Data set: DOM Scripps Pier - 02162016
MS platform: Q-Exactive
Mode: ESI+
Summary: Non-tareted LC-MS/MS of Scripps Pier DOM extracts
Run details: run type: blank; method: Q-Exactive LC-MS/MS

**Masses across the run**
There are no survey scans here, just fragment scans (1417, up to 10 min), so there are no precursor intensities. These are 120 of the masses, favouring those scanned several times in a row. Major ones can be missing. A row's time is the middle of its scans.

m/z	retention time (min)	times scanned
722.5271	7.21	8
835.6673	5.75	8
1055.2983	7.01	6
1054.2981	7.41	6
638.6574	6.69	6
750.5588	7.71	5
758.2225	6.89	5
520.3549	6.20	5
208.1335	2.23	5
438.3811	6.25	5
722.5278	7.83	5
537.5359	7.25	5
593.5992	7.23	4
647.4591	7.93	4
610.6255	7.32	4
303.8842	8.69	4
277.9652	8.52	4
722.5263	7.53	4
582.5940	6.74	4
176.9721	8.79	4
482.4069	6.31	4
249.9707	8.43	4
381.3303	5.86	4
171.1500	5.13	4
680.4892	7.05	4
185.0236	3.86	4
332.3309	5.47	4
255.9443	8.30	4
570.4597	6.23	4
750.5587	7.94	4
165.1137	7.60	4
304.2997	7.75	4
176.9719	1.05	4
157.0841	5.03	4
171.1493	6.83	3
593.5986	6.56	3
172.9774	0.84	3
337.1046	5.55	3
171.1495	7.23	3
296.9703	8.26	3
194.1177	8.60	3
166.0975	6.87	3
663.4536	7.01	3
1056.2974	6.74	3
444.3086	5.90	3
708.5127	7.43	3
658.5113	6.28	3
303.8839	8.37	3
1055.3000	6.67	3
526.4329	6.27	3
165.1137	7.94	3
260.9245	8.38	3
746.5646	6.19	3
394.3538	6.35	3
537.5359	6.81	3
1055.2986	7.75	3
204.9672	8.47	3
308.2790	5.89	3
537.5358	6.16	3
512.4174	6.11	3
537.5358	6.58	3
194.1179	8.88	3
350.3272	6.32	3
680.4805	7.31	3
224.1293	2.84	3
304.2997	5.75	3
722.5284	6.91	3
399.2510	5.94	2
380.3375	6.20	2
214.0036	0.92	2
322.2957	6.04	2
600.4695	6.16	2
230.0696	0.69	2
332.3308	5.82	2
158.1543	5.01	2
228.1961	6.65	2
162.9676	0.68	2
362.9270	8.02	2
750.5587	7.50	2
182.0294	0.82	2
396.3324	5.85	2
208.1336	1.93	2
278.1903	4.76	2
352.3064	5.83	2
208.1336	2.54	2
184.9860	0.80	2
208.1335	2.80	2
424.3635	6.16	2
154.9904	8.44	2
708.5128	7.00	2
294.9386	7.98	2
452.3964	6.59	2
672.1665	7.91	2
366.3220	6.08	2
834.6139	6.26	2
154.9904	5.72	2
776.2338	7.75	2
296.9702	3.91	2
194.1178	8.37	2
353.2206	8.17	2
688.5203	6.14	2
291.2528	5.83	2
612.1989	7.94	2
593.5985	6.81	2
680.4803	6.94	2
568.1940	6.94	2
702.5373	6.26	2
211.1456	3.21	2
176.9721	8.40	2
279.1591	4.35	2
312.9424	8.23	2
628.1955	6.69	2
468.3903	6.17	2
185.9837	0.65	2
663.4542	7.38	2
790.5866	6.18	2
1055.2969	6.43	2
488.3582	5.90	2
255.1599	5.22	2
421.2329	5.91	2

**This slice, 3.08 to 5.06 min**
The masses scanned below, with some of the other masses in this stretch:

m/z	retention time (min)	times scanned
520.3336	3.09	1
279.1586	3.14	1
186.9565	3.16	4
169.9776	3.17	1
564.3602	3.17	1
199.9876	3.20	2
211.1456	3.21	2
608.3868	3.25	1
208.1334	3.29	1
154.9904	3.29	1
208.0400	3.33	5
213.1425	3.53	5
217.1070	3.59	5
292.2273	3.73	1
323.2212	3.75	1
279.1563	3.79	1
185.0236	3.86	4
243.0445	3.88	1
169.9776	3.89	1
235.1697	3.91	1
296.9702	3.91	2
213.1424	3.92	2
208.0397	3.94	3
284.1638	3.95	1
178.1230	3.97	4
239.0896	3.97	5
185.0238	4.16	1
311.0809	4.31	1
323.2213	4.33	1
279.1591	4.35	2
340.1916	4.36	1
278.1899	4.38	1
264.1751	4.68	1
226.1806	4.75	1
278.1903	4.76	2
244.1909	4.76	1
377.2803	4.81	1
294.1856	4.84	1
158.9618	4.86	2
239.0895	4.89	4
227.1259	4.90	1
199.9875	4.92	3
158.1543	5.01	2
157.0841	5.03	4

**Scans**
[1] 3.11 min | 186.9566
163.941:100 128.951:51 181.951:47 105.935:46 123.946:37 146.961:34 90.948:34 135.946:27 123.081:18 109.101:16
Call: Likely inorganic or metal-containing ion. Estimated probability 0.80.

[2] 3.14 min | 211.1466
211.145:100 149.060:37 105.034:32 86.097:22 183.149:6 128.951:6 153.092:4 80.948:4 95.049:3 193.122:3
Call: Ion formula C11H19N2O2+; adduct and structure open. Estimated probability 0.99.
Peak assignments: 86.097 C5H12N+; 95.049 C6H7O+; 105.034 C7H5O+; 153.092 C9H13O2+ loss of C2H6N2; 183.149 C10H19N2O+ loss of CO; 211.145 precursor

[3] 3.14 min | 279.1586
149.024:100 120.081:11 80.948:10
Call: Ranked ion formulas (unconfirmed): C10H24N4O3P+, score 0.12.

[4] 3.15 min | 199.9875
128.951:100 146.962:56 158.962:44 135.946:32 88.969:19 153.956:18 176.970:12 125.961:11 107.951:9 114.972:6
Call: Likely inorganic or metal-containing ion. Estimated probability 0.80.

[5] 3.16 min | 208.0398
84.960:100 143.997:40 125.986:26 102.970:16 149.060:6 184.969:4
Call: Likely calcium adduct ion: CaC7H10N3O2+. Estimated probability 0.80.

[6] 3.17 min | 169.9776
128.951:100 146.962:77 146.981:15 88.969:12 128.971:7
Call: Likely inorganic or metal-containing ion. Estimated probability 0.80.

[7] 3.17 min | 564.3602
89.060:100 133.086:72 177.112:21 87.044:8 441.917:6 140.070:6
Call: dodecaethylene glycol, OCCOCCOCCOCCOCCOCCOCCOCCOCCOCCOCCOCCO; C24H50O13, [M+NH4]+. No standard was run. Estimated probability 0.96.
Ranked candidates for C24H50O13 [M+NH4]+: dodecaethylene glycol, OCCOCCOCCOCCOCCOCCOCCOCCOCCOCCOCCOCCO, p=0.96; not listed, p=0.04
Peak assignments: 87.044 C4H7O2+; 89.060 C4H9O2+ (*CCOCCO); 133.086 C6H13O3+ (*CCOCCOCCO); 177.112 C8H17O4+ (*CCOCCOCCOCCO)

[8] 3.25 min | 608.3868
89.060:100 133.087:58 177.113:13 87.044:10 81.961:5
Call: HO-PEG13-OH, OCCOCCOCCOCCOCCOCCOCCOCCOCCOCCOCCOCCOCCO; C26H54O14, [M+NH4]+. No standard was run. Estimated probability 0.97.
Ranked candidates for C26H54O14 [M+NH4]+: HO-PEG13-OH, OCCOCCOCCOCCOCCOCCOCCOCCOCCOCCOCCOCCOCCO, p=0.97; not listed, p=0.03
Peak assignments: 87.044 C4H7O2+; 89.060 C4H9O2+ (*CCOCCO); 133.087 C6H13O3+ (*CCOCCOCCO); 177.113 C8H17O4+ (*CCOCCOCCOCCO)

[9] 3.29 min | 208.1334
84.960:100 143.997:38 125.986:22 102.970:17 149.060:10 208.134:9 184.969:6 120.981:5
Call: Tentative composition C12H18NO2+. Much of the strong signal is not assigned to this ion.

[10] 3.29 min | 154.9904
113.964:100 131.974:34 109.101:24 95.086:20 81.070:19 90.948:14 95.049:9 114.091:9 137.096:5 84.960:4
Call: Likely iron adduct ion: FeC4H7N2O+. Estimated probability 0.92.

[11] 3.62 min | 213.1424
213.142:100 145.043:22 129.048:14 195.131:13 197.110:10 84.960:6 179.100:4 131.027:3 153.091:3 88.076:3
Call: Losses from the precursor: H2O to 195.131.

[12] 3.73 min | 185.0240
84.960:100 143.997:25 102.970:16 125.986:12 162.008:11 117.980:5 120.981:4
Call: Likely calcium adduct ion: CaC5H9N2O3+. Estimated probability 0.93.

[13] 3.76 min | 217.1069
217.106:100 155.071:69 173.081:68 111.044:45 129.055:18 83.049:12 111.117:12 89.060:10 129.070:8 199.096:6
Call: Tentatively Lactone G (AA-DEG), O=C1CCCCC(=O)OCCOCCO1 (C10H16O5, [M+H]+). Estimated probability 0.65.
Ranked candidates: Lactone G (AA-DEG), O=C1CCCCC(=O)OCCOCCO1 as [M+H]+, p=0.65; bis(2-hydroxyethyl) hexanedioate, O=C(CCCCC(=O)OCCO)OCCO as [M+H-H2O]+, p=0.07; 6-[2-(2-hydroxyethoxy)ethoxy]-6-oxohexanoic acid, O=C(O)CCCCC(=O)OCCOCCO as [M+H-H2O]+, p=0.06; not listed, p=0.22
Peak assignments: 83.049 C5H7O+; 89.060 C4H9O2+; 111.044 C6H7O2+; 111.117 C8H15+; 129.055 C6H9O3+ loss of C4H8O2; 155.071 C8H11O3+ loss of C2H6O2; 173.081 C8H13O4+ loss of C2H4O; 199.096 C10H15O4+ loss of H2O; 217.106 precursor

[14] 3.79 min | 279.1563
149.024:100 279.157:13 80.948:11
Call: Ion C16H23O4+, likely [M+H]+ of C16H22O4; structure open. Estimated probability 0.99. Likely class: Benzene and substituted derivatives.
Peak assignments: 149.024 C8H5O3+; 279.157 precursor

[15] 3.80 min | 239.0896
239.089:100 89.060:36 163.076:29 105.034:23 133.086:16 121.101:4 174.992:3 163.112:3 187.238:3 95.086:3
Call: Tentatively Lactone G (AA-DEG), O=C1CCCCC(=O)OCCOCCO1 (C10H16O5, [M+Na]+). Another ion of the same compound would help confirm this. Estimated probability 0.62.
Peak assignments: 89.060 C4H9O2+; 95.086 C7H11+; 105.034 C7H5O+; 121.101 C9H13+; 133.086 C6H13O3+; 163.076 C10H11O2+; 239.089 precursor

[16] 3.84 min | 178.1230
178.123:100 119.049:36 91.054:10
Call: Ion formula C11H16NO+; adduct and structure open. Estimated probability 1.00.
Peak assignments: 91.054 C7H7+ loss of C4H9NO; 119.049 C8H7O+ loss of C3H9N; 178.123 precursor

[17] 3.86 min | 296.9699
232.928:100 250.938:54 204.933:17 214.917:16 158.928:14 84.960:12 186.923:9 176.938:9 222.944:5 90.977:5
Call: Likely inorganic or metal-containing ion. Estimated probability 0.80.

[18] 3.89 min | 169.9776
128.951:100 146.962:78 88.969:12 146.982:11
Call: Likely inorganic or metal-containing ion. Estimated probability 0.80.

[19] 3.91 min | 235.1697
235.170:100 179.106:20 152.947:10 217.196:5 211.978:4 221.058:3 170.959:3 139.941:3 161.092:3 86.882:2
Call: Tentative composition C15H23O2+.

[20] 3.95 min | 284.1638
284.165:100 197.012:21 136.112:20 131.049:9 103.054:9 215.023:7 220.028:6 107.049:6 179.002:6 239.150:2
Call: No annotation.

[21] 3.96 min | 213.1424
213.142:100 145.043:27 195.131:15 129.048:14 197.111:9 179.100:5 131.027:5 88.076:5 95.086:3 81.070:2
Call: Losses from the precursor: H2O to 195.131.

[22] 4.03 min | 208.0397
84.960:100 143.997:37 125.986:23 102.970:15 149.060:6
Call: Likely calcium adduct ion: CaC7H10N3O2+. Estimated probability 0.80.

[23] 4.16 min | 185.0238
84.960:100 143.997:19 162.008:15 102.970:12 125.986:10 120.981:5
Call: Likely calcium adduct ion: CaC5H9N2O3+. Estimated probability 0.93.

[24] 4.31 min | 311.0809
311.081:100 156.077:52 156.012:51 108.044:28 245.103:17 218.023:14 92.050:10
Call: Sulfadimethoxine, C12H14N4O4S, [M+H]+, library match (level 2). SMILES c1cc(S(=O)(=O)Nc2cc(OC)nc(OC)n2)ccc1N Alternative with the same formula: Sulfadoxine (COc1ncnc(NS(=O)(=O)c2ccc(N)cc2)c1OC).
Peak assignments: 92.050 C6H6N+; 108.044 C6H6NO+; 156.012 C6H6NO2S+; 156.077 C6H10N3O2+; 218.023 C6H8N3O4S+ loss of C6H7N; 245.103 C12H13N4O2+ loss of H2O2S; 311.081 precursor

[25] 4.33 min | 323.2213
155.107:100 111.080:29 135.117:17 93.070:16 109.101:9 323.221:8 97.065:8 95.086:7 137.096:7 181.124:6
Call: Tentative composition C19H31O4+. The call may need more than this one scan. Estimated probability 0.71.
Peak assignments: 93.070 C7H9+; 95.086 C7H11+; 97.065 C6H9O+; 109.101 C8H13+; 111.080 C7H11O+; 135.117 C10H15+; 137.096 C9H13O+; 155.107 C9H15O2+; 323.221 precursor

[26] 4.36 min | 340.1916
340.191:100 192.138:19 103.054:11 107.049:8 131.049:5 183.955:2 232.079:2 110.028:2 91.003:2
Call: Ion formula C21H26NO3+; adduct and structure open. Estimated probability 0.99.
Peak assignments: 103.054 C8H7+; 107.049 C7H7O+; 131.049 C9H7O+; 192.138 C12H18NO+; 340.191 precursor

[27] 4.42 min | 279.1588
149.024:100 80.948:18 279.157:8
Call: Ion C16H23O4+, likely [M+H]+ of C16H22O4; structure open. Estimated probability 0.91.
Ranked candidates for C16H22O4 [M+H]+: Diisobutyl phthalate, CC(C)COC(=O)c1ccccc1C(=O)OCC(C)C, p=0.19; not listed, p=0.81
Peak assignments: 149.024 C8H5O3+; 279.157 precursor

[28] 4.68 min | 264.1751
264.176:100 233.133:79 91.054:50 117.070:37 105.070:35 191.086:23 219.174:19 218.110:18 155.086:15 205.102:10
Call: [M+H]+ of Nortriptyline (C19H21N); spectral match. CNCCC=C1c2ccccc2CCc2ccccc21.
Peak assignments: 91.054 C7H7+ benzyl/tropylium; 105.070 C8H9+; 117.070 C9H9+; 155.086 C12H11+; 191.086 C15H11+ loss of C4H11N; 205.102 C16H13+ (*C=C1c2ccccc2CCc2ccccc21); 233.133 C18H17+ loss of CH5N; 264.176 precursor

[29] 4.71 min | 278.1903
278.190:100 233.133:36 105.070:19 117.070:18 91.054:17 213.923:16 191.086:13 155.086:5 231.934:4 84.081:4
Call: Ion formula C20H24N+; adduct and structure open. Estimated probability 1.00. Likely class: Dibenzocycloheptenes.
Peak assignments: 84.081 C5H10N+; 91.054 C7H7+; 105.070 C8H9+; 117.070 C9H9+; 155.086 C12H11+; 191.086 C15H11+ loss of C5H13N; 233.133 C18H17+ loss of C2H7N; 278.190 precursor

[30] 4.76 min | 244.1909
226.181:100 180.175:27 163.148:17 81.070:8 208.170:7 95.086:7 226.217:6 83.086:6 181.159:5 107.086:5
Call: Ion C13H26NO3+, likely [M+H]+ of C13H25NO3; structure open. Estimated probability 0.98.
Ranked candidates for C13H25NO3 [M+H]+: 13-amino-13-oxotridecanoic acid, NC(=O)CCCCCCCCCCCC(=O)O (in silico), p=0.21; not listed, p=0.79
Peak assignments: 81.070 C6H9+; 83.086 C6H11+; 95.086 C7H11+; 107.086 C8H11+; 163.148 C12H19+; 180.175 C12H22N+ loss of CH2O2 + H2O; 181.159 C12H21O+ loss of CH5NO2; 208.170 C13H22NO+ loss of 2 H2O; 226.181 C13H24NO2+ loss of H2O

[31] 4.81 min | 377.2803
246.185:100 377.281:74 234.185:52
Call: Ion C22H37N2O3+, likely [M+H]+ of C22H36N2O3; structure open. Estimated probability 0.99.
Peak assignments: 234.185 C15H24NO+; 246.185 C16H24NO+; 377.281 precursor

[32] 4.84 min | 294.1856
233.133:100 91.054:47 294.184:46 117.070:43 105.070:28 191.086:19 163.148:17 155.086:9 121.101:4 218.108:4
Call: Ion formula C20H24NO+; adduct and structure open. Estimated probability 1.00.
Peak assignments: 91.054 C7H7+; 105.070 C8H9+; 117.070 C9H9+; 121.101 C9H13+; 155.086 C12H11+; 163.148 C12H19+; 191.086 C15H11+; 233.133 C18H17+ loss of C2H7NO; 294.184 precursor

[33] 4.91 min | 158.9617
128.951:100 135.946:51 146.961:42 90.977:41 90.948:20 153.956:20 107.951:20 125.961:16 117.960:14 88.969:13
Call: Likely salt cluster ion. Estimated probability 0.80.

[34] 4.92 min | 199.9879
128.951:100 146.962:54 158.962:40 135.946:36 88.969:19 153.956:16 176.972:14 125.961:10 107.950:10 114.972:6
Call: Likely inorganic or metal-containing ion. Estimated probability 0.80.

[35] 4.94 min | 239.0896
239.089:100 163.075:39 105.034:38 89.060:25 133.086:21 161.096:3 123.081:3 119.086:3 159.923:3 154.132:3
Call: Tentatively Lactone G (AA-DEG), O=C1CCCCC(=O)OCCOCCO1 (C10H16O5, [M+Na]+). Another ion of the same compound would help confirm this. Estimated probability 0.63.
Peak assignments: 89.060 C4H9O2+; 105.034 C7H5O+; 119.086 C9H11+; 123.081 C8H11O+; 133.086 C6H13O3+; 163.075 C10H11O2+; 239.089 precursor

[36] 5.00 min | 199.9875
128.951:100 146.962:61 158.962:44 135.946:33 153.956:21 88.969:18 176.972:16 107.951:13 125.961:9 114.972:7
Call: Likely inorganic or metal-containing ion. Estimated probability 0.80.

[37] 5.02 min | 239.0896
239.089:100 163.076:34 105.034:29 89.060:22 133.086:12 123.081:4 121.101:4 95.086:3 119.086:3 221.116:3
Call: Tentatively Lactone G (AA-DEG), O=C1CCCCC(=O)OCCOCCO1 (C10H16O5, [M+Na]+). Another ion of the same compound would help confirm this. Estimated probability 0.62.
Peak assignments: 89.060 C4H9O2+; 95.086 C7H11+; 105.034 C7H5O+; 119.086 C9H11+; 121.101 C9H13+; 123.081 C8H11O+; 133.086 C6H13O3+; 163.076 C10H11O2+; 239.089 precursor

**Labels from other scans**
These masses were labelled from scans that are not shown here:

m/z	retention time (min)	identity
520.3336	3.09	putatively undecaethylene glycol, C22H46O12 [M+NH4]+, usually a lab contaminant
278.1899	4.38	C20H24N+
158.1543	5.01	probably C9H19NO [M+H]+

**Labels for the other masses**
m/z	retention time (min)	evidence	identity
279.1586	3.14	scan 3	unlabelled
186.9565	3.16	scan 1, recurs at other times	probably an inorganic or metal-containing ion (perhaps background, or a peak's tail)
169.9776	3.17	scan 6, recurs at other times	probably an inorganic or metal-containing ion (perhaps background, or a peak's tail)
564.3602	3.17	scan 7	dodecaethylene glycol, C24H50O13 [M+NH4]+, usually a lab contaminant
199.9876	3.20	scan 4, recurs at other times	probably an inorganic or metal-containing ion (perhaps background, or a peak's tail)
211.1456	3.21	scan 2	C11H19N2O2+
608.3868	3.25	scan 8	HO-PEG13-OH, C26H54O14 [M+NH4]+, usually a lab contaminant
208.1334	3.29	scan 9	tentatively C12H18NO2+ (the spectrum may be mixed)
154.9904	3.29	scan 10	probably an iron adduct ion
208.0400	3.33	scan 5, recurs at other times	probably a calcium adduct ion (perhaps background, or a peak's tail)
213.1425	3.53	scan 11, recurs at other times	unlabelled (perhaps background, or a peak's tail)
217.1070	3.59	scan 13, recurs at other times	tentatively Lactone G (AA-DEG), C10H16O5 [M+H]+, usually a lab contaminant (perhaps background, or a peak's tail)
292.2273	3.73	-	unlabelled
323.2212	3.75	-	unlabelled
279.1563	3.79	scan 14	probably C16H22O4 [M+H]+
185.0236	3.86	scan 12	probably a calcium adduct ion
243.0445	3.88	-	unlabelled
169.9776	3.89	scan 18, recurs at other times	probably an inorganic or metal-containing ion (perhaps background, or a peak's tail)
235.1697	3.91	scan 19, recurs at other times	tentatively C15H23O2+ (perhaps background, or a peak's tail)
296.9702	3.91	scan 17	probably an inorganic or metal-containing ion
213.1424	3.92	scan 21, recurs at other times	unlabelled (perhaps background, or a peak's tail)
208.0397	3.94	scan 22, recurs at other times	probably a calcium adduct ion (perhaps background, or a peak's tail)
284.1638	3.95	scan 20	unlabelled
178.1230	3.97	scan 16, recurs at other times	C11H16NO+ (perhaps background, or a peak's tail)
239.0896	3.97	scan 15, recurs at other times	tentatively Lactone G (AA-DEG), C10H16O5 [M+Na]+, usually a lab contaminant (perhaps background, or a peak's tail)
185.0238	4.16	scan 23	probably a calcium adduct ion
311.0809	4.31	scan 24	putatively Sulfadimethoxine or an isomer, C12H14N4O4S [M+H]+, often an added standard
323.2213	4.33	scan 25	tentatively C19H31O4+
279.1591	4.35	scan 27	probably C16H22O4 [M+H]+
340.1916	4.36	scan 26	C21H26NO3+
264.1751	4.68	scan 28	putatively Nortriptyline, C19H21N [M+H]+
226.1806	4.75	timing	probably [M+H-H2O]+ of the molecule that gives 244.1909 (C13H25NO3)
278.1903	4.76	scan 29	C20H24N+
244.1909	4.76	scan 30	probably C13H25NO3 [M+H]+
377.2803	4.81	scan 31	probably C22H36N2O3 [M+H]+
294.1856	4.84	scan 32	C20H24NO+
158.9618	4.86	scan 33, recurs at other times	probably a salt cluster ion (perhaps background, or a peak's tail)
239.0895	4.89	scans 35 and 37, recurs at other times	tentatively Lactone G (AA-DEG), C10H16O5 [M+Na]+, usually a lab contaminant (perhaps background, or a peak's tail)
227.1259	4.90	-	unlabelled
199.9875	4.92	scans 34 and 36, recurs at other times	probably an inorganic or metal-containing ion (perhaps background, or a peak's tail)
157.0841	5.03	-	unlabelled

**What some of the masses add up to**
- At 4.76 min, 2 masses probably come from one molecule, C13H25NO3: 244.1909 [M+H]+ and 226.1806 [M+H-H2O]+.